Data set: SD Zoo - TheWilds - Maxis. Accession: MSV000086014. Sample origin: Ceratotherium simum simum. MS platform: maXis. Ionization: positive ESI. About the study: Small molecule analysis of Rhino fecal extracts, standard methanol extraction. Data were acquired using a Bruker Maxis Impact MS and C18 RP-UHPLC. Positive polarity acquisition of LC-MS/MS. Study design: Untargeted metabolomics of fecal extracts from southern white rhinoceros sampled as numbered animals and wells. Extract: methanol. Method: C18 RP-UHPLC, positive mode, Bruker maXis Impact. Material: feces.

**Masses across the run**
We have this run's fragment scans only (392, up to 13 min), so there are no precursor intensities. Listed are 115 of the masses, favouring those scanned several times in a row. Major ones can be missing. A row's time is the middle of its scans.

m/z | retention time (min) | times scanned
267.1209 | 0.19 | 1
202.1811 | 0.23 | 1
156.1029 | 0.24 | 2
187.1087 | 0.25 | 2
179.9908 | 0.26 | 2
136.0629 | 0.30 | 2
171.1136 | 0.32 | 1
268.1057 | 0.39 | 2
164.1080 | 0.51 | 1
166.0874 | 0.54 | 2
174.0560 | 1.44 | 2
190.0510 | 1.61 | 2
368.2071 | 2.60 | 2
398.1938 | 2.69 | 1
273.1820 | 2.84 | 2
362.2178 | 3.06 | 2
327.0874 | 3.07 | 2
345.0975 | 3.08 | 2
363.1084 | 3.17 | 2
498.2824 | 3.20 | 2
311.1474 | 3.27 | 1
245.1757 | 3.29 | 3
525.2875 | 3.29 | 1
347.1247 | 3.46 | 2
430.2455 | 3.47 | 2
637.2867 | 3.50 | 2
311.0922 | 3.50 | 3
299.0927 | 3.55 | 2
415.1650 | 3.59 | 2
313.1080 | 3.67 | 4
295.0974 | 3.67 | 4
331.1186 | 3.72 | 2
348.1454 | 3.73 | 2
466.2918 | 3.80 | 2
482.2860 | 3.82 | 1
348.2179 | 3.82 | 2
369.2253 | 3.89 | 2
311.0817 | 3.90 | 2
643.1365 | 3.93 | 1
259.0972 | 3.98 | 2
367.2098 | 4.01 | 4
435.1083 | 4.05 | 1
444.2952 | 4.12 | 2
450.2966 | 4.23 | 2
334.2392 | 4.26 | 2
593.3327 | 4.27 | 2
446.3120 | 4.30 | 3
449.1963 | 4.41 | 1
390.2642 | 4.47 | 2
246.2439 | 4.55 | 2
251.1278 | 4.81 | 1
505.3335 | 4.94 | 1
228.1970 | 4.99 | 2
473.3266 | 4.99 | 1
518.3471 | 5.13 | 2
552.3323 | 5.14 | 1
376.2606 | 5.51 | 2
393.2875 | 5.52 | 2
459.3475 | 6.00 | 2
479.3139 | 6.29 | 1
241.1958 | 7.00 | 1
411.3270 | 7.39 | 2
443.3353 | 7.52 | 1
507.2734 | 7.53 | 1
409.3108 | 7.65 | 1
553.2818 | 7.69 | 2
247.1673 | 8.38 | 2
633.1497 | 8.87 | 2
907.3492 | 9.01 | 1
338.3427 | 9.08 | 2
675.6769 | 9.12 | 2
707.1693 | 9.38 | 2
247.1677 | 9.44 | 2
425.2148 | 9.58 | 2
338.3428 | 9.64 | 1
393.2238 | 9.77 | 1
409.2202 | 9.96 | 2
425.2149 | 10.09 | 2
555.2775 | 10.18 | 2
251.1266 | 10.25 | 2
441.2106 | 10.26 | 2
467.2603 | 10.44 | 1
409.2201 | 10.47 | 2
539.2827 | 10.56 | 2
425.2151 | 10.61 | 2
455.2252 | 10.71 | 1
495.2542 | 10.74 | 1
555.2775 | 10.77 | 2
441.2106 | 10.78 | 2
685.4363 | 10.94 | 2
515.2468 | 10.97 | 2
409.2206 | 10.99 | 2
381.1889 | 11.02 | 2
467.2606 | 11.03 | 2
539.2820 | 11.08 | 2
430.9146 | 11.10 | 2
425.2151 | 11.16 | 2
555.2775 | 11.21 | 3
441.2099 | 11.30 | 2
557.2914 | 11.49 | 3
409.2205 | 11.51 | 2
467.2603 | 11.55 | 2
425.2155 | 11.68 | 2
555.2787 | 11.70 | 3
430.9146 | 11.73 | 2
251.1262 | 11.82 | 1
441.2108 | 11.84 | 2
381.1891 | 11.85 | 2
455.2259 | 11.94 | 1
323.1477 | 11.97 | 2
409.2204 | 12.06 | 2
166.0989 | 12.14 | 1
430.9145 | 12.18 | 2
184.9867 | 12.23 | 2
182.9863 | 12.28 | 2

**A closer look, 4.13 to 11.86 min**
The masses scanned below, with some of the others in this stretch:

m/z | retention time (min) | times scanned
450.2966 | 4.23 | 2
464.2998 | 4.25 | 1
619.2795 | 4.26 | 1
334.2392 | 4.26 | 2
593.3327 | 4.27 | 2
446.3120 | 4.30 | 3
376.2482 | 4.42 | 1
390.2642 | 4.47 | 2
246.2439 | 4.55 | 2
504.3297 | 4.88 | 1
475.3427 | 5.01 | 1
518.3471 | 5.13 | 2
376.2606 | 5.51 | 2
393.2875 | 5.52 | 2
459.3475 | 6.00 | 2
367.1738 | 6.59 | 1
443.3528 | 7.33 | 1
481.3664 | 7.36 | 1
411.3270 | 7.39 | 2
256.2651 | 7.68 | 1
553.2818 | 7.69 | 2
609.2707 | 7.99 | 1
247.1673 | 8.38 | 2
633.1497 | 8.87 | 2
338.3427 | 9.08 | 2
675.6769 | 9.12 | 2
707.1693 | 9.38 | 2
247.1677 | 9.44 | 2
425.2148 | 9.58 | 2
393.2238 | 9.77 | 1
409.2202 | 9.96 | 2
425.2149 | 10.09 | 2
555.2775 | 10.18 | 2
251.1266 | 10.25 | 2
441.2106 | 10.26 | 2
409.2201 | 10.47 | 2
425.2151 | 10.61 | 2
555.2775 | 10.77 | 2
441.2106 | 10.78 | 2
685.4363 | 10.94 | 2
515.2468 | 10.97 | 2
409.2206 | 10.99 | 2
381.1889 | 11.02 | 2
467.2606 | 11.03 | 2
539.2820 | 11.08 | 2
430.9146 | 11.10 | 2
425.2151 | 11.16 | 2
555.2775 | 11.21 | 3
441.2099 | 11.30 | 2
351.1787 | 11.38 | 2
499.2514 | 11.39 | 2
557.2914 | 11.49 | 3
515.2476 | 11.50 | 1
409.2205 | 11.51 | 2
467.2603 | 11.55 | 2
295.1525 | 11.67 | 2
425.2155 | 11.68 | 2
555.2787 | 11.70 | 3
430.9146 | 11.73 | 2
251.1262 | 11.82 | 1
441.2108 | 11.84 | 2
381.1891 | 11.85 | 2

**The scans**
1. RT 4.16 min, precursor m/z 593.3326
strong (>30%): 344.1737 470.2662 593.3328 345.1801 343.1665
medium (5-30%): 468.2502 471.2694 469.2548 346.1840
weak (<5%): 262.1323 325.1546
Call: Likely formula C33H44N4O6 ([M+H]+, ion C33H45N4O6+). Likely class: Tetrapyrroles and derivatives. A better scan would help confirm this.
Possible structures for C33H44N4O6 [M+H]+ (probability):
- 0.10 CCC1=C(C)C(=O)NC1CC1=NC(=Cc2[nH]c(CC3NC(=O)C(CC)C3C)c(C)c2CCC(=O)O)C(CCC(=O)O)=C1C (in silico)
- 0.03 CCC=C(C)C(Cc1[nH]c(C=C2N=C(CC3NC(=O)C(C)=C3CC)C(C)=C2CCC(=O)O)c(CCC(=O)O)c1C)NC=O
- 0.87 not listed
Annotated peaks:
- 593.3328 C33H45N4O6+ precursor
- 470.2662 C26H36N3O5+
- 469.2548 C30H33N2O3+
- 468.2502 C26H34N3O5+
- 262.1323 C11H20NO6+

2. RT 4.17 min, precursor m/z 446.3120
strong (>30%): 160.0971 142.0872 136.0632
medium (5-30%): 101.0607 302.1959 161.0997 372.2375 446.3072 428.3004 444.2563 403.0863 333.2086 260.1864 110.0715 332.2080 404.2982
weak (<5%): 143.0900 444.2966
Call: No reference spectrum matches. Tentative formulas, best first: C23H44NO7+, score 0.82. If right, neutral C23H43NO7, [M+H]+. If C23H44NO7+: assigned ions: 428.3004 C23H42NO6+, 372.2375 C19H34NO6+, 333.2086 C20H29O4+, 332.2080 C16H30NO6+, 302.1959 C15H28NO5+, 260.1864 C13H26NO4+, 160.0971 C7H14NO3+, 142.0872 C7H12NO2+, 136.0632 C4H10NO4+, 101.0607 C5H9O2+.

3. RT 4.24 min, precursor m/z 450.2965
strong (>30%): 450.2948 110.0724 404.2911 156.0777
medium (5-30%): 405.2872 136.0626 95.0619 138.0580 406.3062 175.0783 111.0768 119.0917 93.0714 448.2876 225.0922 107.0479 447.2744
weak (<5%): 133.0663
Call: Tentative composition C24H40N3O5+.
Annotated peaks:
- 406.3062 C23H40N3O3+ loss of CO2
- 404.2911 C23H38N3O3+ loss of CH2O2
- 225.0922 C15H13O2+
- 175.0783 C11H11O2+
- 156.0777 C6H10N3O2+
- 136.0626 C4H10NO4+
- 133.0663 C9H9O+
- 110.0724 C5H8N3+
- 95.0619 C5H7N2+
- 93.0714 C7H9+

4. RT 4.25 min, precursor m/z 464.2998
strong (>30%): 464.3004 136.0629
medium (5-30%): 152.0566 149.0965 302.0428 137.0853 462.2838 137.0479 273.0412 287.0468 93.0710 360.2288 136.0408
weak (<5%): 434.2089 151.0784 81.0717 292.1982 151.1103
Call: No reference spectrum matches. Formula: undetermined. By mass alone: 81.0717 C6H9+.

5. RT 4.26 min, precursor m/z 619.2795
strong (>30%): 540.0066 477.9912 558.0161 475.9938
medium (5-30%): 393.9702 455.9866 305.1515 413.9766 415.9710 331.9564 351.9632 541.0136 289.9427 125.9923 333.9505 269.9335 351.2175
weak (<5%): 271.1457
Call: Tentative composition C33H39N4O8+. A better scan would help confirm this. Much of the strong signal is not assigned to this ion.

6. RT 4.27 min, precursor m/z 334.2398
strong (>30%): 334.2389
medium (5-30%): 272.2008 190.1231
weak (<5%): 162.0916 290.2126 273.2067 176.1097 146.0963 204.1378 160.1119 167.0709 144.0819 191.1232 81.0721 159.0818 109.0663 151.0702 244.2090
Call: Tentative composition C20H32NO3+.
Annotated peaks:
- 334.2389 C20H32NO3+ precursor
- 290.2126 C18H28NO2+ loss of C2H4O
- 272.2008 C18H26NO+ loss of C2H6O2
- 244.2090 C17H26N+ loss of C3H6O3
- 204.1378 C13H18NO+
- 190.1231 C12H16NO+
- 176.1097 C11H14NO+
- 167.0709 C9H11O3+
- 162.0916 C10H12NO+
- 160.1119 C11H14N+
- 159.0818 C11H11O+
- 146.0963 C10H12N+
- 144.0819 C10H10N+
- 109.0663 C7H9O+
- 81.0721 C6H9+

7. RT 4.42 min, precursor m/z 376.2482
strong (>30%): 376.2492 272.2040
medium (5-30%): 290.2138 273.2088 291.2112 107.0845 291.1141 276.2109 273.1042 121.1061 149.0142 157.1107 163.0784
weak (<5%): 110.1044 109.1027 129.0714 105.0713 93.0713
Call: Tentative composition C22H34NO4+.
Annotated peaks:
- 376.2492 C22H34NO4+ precursor
- 290.2138 C18H28NO2+ loss of C4H6O2
- 272.2040 C18H26NO+
- 163.0784 C10H11O2+
- 129.0714 C10H9+
- 109.1027 C8H13+
- 107.0845 C8H11+
- 105.0713 C8H9+
- 93.0713 C7H9+

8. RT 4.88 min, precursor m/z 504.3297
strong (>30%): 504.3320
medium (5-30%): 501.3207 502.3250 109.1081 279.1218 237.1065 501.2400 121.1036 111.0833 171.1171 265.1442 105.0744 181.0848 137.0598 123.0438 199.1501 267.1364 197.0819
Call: Tentative composition C29H46NO6+. A better scan would help confirm this.

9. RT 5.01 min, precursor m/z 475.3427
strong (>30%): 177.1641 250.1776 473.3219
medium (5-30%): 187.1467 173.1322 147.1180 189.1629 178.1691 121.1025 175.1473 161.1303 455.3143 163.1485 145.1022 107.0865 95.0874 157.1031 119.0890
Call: Likely formula C29H46O5 ([M+H]+, ion C29H47O5+).
Annotated peaks:
- 177.1641 C13H21+
- 175.1473 C13H19+
- 173.1322 C13H17+
- 163.1485 C12H19+
- 157.1031 C12H13+
- 147.1180 C11H15+
- 145.1022 C11H13+
- 121.1025 C9H13+
- 107.0865 C8H11+
- 95.0874 C7H11+

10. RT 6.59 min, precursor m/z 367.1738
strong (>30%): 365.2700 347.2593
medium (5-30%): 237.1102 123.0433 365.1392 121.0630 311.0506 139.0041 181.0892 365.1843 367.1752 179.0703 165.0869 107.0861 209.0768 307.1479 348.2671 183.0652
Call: Tentative composition C17H28NaO7+. The call may need more than this one scan. Much of the strong signal is not assigned to this ion.

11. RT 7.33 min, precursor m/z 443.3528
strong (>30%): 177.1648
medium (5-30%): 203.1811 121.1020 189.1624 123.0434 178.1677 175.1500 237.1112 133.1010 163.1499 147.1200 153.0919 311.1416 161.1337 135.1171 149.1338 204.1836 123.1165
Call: Likely formula C29H46O3 ([M+H]+, ion C29H47O3+). Likely class: Prenol lipids.
Annotated peaks:
- 203.1811 C15H23+
- 177.1648 C13H21+
- 175.1500 C13H19+
- 163.1499 C12H19+
- 161.1337 C12H17+
- 153.0919 C9H13O2+
- 149.1338 C11H17+
- 135.1171 C10H15+
- 133.1010 C10H13+
- 123.1165 C9H15+
- 121.1020 C9H13+

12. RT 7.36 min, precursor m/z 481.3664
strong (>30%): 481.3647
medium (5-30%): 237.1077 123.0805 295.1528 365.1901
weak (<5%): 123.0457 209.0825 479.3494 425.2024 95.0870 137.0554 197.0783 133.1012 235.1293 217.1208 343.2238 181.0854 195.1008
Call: Ion formula C30H50NaO3+; adduct and structure open. A better scan would help confirm this.

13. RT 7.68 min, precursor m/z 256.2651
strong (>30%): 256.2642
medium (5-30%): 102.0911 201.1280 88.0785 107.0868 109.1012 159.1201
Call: Tentatively Palmitamide, CCCCCCCCCCCCCCCC(N)=O or a related isomer (C16H33NO, [M+H]+). A better scan would help confirm this.
Possible structures for C16H33NO [M+H]+ (probability):
- 0.31 Palmitamide, CCCCCCCCCCCCCCCC(N)=O
- 0.69 not listed
Annotated peaks:
- 256.2642 C16H34NO+ precursor
- 109.1012 C8H13+
- 107.0868 C8H11+
- 102.0911 C5H12NO+

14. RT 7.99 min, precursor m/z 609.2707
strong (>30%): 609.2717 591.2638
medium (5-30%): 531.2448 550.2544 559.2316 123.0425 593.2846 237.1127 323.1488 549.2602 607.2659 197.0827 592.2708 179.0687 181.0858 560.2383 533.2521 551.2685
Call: Tentative composition C35H37N4O6+. Likely class: Tetrapyrroles and derivatives.
Annotated peaks:
- 591.2638 C35H35N4O5+ loss of H2O
- 551.2685 C33H35N4O4+ loss of C2H2O2
- 549.2602 C33H33N4O4+ loss of C2H4O2
- 533.2521 C34H33N2O4+ loss of CH4N2O2
- 531.2448 C33H31N4O3+ loss of C2H6O3
- 179.0687 C5H11N2O5+

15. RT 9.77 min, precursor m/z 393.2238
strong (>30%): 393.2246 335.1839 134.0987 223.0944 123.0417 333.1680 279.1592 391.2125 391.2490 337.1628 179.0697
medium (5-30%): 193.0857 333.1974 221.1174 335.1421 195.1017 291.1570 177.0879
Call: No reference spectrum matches. Tentative formulas, best first: C17H33N2O8+, score 0.19. Losses from the precursor: C4H8 to 337.1628.

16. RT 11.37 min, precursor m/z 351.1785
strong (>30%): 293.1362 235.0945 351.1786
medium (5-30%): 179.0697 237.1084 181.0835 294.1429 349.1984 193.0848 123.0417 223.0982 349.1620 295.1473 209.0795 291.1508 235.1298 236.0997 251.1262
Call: Likely formula C17H28O6 ([M+Na]+, ion C17H28NaO6+).
Annotated peaks:
- 351.1786 C17H28NaO6+ precursor
- 293.1362 C14H22NaO5+ loss of C3H6O
- 251.1262 C12H20NaO4+
- 235.1298 C12H20NaO3+
- 235.0945 C11H16NaO4+
- 209.0795 C9H14NaO4+
- 193.0848 C9H14NaO3+
- 181.0835 C8H14NaO3+

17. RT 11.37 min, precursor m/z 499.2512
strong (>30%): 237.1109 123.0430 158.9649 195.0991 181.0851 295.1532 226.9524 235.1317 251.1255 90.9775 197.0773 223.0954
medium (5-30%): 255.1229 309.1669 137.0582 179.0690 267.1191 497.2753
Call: Tentative composition C23H40NaO10+.
Annotated peaks:
- 309.1669 C15H26NaO5+
- 251.1255 C12H20NaO4+
- 235.1317 C12H20NaO3+
- 223.0954 C10H16NaO4+
- 195.0991 C9H16NaO3+
- 179.0690 C8H12NaO3+
- 137.0582 C6H10NaO2+

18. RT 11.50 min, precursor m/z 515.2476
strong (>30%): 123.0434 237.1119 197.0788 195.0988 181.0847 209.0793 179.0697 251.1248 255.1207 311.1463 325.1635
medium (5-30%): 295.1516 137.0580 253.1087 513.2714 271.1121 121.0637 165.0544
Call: Likely formula C23H40O11 ([M+Na]+, ion C23H40NaO11+). A better scan would help confirm this.
Annotated peaks:
- 311.1463 C14H24NaO6+
- 295.1516 C14H24NaO5+
- 251.1248 C12H20NaO4+
- 209.0793 C9H14NaO4+
- 197.0788 C8H14NaO4+
- 195.0988 C9H16NaO3+
- 181.0847 C8H14NaO3+
- 137.0580 C6H10NaO2+
- 121.0637 C6H10NaO+

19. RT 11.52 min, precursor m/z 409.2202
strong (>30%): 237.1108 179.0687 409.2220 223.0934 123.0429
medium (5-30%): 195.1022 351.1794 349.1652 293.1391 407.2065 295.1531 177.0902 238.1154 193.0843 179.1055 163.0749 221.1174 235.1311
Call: Tentative composition C20H34NaO7+. The call may need more than this one scan.
Annotated peaks:
- 409.2220 C20H34NaO7+ precursor
- 349.1652 C17H26NaO6+ loss of C3H8O
- 293.1391 C14H22NaO5+
- 235.1311 C12H20NaO3+
- 223.0934 C10H16NaO4+
- 193.0843 C9H14NaO3+
- 179.1055 C9H16NaO2+
- 179.0687 C8H12NaO3+

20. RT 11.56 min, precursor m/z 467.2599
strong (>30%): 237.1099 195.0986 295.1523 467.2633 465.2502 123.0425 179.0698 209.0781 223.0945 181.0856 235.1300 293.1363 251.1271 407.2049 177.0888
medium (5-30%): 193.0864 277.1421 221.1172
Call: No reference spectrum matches. Tentative formulas, best first: C20H39N2O10+, score 0.11.

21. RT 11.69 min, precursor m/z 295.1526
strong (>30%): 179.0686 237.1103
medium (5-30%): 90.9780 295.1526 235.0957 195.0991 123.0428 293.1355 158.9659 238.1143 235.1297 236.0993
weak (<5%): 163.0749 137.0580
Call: Tentative composition C14H24NaO5+.
Possible structures for C14H24O5 [M+Na]+ (probability):
- 0.16 1,2-bis[(4S)-2,2-dimethyl-1,3-dioxolan-4-yl]but-3-en-2-ol, C=CC(O)(CC1COC(C)(C)O1)C1COC(C)(C)O1
- 0.84 not listed
Annotated peaks:
- 295.1526 C14H24NaO5+ precursor
- 235.1297 C12H20NaO3+ loss of C2H4O2
- 235.0957 C11H16NaO4+ loss of C3H8O
- 195.0991 C9H16NaO3+
- 179.0686 C8H12NaO3+
- 163.0749 C8H12NaO2+
- 137.0580 C6H10NaO2+
- 90.9780 C3NaO2+

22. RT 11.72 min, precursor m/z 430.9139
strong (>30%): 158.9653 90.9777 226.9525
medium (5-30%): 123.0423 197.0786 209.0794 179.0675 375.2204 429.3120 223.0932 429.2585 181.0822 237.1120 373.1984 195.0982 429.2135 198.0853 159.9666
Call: Likely salt cluster ion. A better scan would help confirm this.

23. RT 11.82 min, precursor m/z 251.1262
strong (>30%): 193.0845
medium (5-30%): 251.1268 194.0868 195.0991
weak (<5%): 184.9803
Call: Likely formula C12H20O4 ([M+Na]+, ion C12H20NaO4+).
Annotated peaks:
- 251.1268 C12H20NaO4+ precursor
- 195.0991 C9H16NaO3+ loss of C3H4O
- 193.0845 C9H14NaO3+ loss of C3H6O

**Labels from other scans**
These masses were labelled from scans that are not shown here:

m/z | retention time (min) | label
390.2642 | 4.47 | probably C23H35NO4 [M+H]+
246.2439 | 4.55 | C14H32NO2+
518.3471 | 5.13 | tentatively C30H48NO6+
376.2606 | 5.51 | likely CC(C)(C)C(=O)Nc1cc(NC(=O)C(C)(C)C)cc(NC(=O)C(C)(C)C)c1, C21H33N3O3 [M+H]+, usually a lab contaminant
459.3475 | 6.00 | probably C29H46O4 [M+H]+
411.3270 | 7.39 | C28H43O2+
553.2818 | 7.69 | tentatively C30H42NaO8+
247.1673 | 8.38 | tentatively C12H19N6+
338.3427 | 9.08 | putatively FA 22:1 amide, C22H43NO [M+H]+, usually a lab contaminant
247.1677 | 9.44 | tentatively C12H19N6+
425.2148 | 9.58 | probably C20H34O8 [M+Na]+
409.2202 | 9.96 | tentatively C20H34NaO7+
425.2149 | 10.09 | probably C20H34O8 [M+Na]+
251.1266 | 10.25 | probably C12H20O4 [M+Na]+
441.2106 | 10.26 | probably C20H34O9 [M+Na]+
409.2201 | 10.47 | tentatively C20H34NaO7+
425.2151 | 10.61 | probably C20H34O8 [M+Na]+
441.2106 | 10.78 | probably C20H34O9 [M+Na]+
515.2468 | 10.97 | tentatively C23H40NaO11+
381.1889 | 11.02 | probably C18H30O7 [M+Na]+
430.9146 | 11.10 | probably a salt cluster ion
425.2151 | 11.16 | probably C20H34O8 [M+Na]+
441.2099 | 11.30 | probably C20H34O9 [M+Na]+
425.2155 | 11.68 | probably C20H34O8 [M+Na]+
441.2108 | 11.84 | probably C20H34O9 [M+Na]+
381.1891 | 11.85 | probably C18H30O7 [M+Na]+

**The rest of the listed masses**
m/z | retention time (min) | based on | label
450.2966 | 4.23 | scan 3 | tentatively C24H40N3O5+
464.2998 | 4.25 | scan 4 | not assigned
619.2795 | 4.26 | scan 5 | tentatively C33H39N4O8+ (the spectrum may be mixed)
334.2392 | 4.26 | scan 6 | tentatively C20H32NO3+
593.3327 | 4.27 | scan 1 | probably C33H44N4O6 [M+H]+
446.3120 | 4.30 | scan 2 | not assigned
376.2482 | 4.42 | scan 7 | tentatively C22H34NO4+
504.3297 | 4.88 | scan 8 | tentatively C29H46NO6+
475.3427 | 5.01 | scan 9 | probably C29H46O5 [M+H]+
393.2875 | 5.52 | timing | probably [M+NH4]+ of the molecule that gives 376.2606 (C21H33N3O3), usually a lab contaminant
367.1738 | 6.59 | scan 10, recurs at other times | tentatively C17H28NaO7+ (the spectrum may be mixed) (perhaps background, or a peak's tail)
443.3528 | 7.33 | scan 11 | probably C29H46O3 [M+H]+
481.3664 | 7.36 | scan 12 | probably C30H50NaO3+
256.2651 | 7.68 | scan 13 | tentatively Palmitamide or an isomer, C16H33NO [M+H]+, usually a lab contaminant
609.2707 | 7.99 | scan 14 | tentatively C35H37N4O6+
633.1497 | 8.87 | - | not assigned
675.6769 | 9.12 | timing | probably [2M+H]+ of the molecule that gives 338.3427 (putatively FA 22:1 amide), usually a lab contaminant
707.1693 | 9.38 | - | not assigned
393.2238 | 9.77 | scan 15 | not assigned
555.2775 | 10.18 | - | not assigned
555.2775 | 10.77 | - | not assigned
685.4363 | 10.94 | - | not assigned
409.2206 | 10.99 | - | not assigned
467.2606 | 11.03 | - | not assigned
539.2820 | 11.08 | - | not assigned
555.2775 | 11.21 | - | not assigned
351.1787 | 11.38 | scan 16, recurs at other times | probably C17H28O6 [M+Na]+ (perhaps background, or a peak's tail)
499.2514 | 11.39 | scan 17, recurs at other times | tentatively C23H40NaO10+ (perhaps background, or a peak's tail)
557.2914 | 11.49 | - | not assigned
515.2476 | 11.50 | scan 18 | probably C23H40O11 [M+Na]+
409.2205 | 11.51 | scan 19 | tentatively C20H34NaO7+
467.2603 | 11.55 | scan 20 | not assigned
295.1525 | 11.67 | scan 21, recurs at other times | tentatively C14H24NaO5+ (perhaps background, or a peak's tail)
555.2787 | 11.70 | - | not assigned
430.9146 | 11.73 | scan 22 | probably a salt cluster ion
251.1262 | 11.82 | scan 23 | probably C12H20O4 [M+Na]+

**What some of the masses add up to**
- At 5.51 min, 2 masses probably come from one molecule, likely CC(C)(C)C(=O)Nc1cc(NC(=O)C(C)(C)C)cc(NC(=O)C(C)(C)C)c1 (C21H33N3O3), usually a lab contaminant: 376.2606 [M+H]+ and 393.2875 [M+NH4]+.
- At 9.08 min, 2 masses probably come from one molecule, putatively FA 22:1 amide (C22H43NO), usually a lab contaminant: 338.3427 [M+H]+ and 675.6769 [2M+H]+.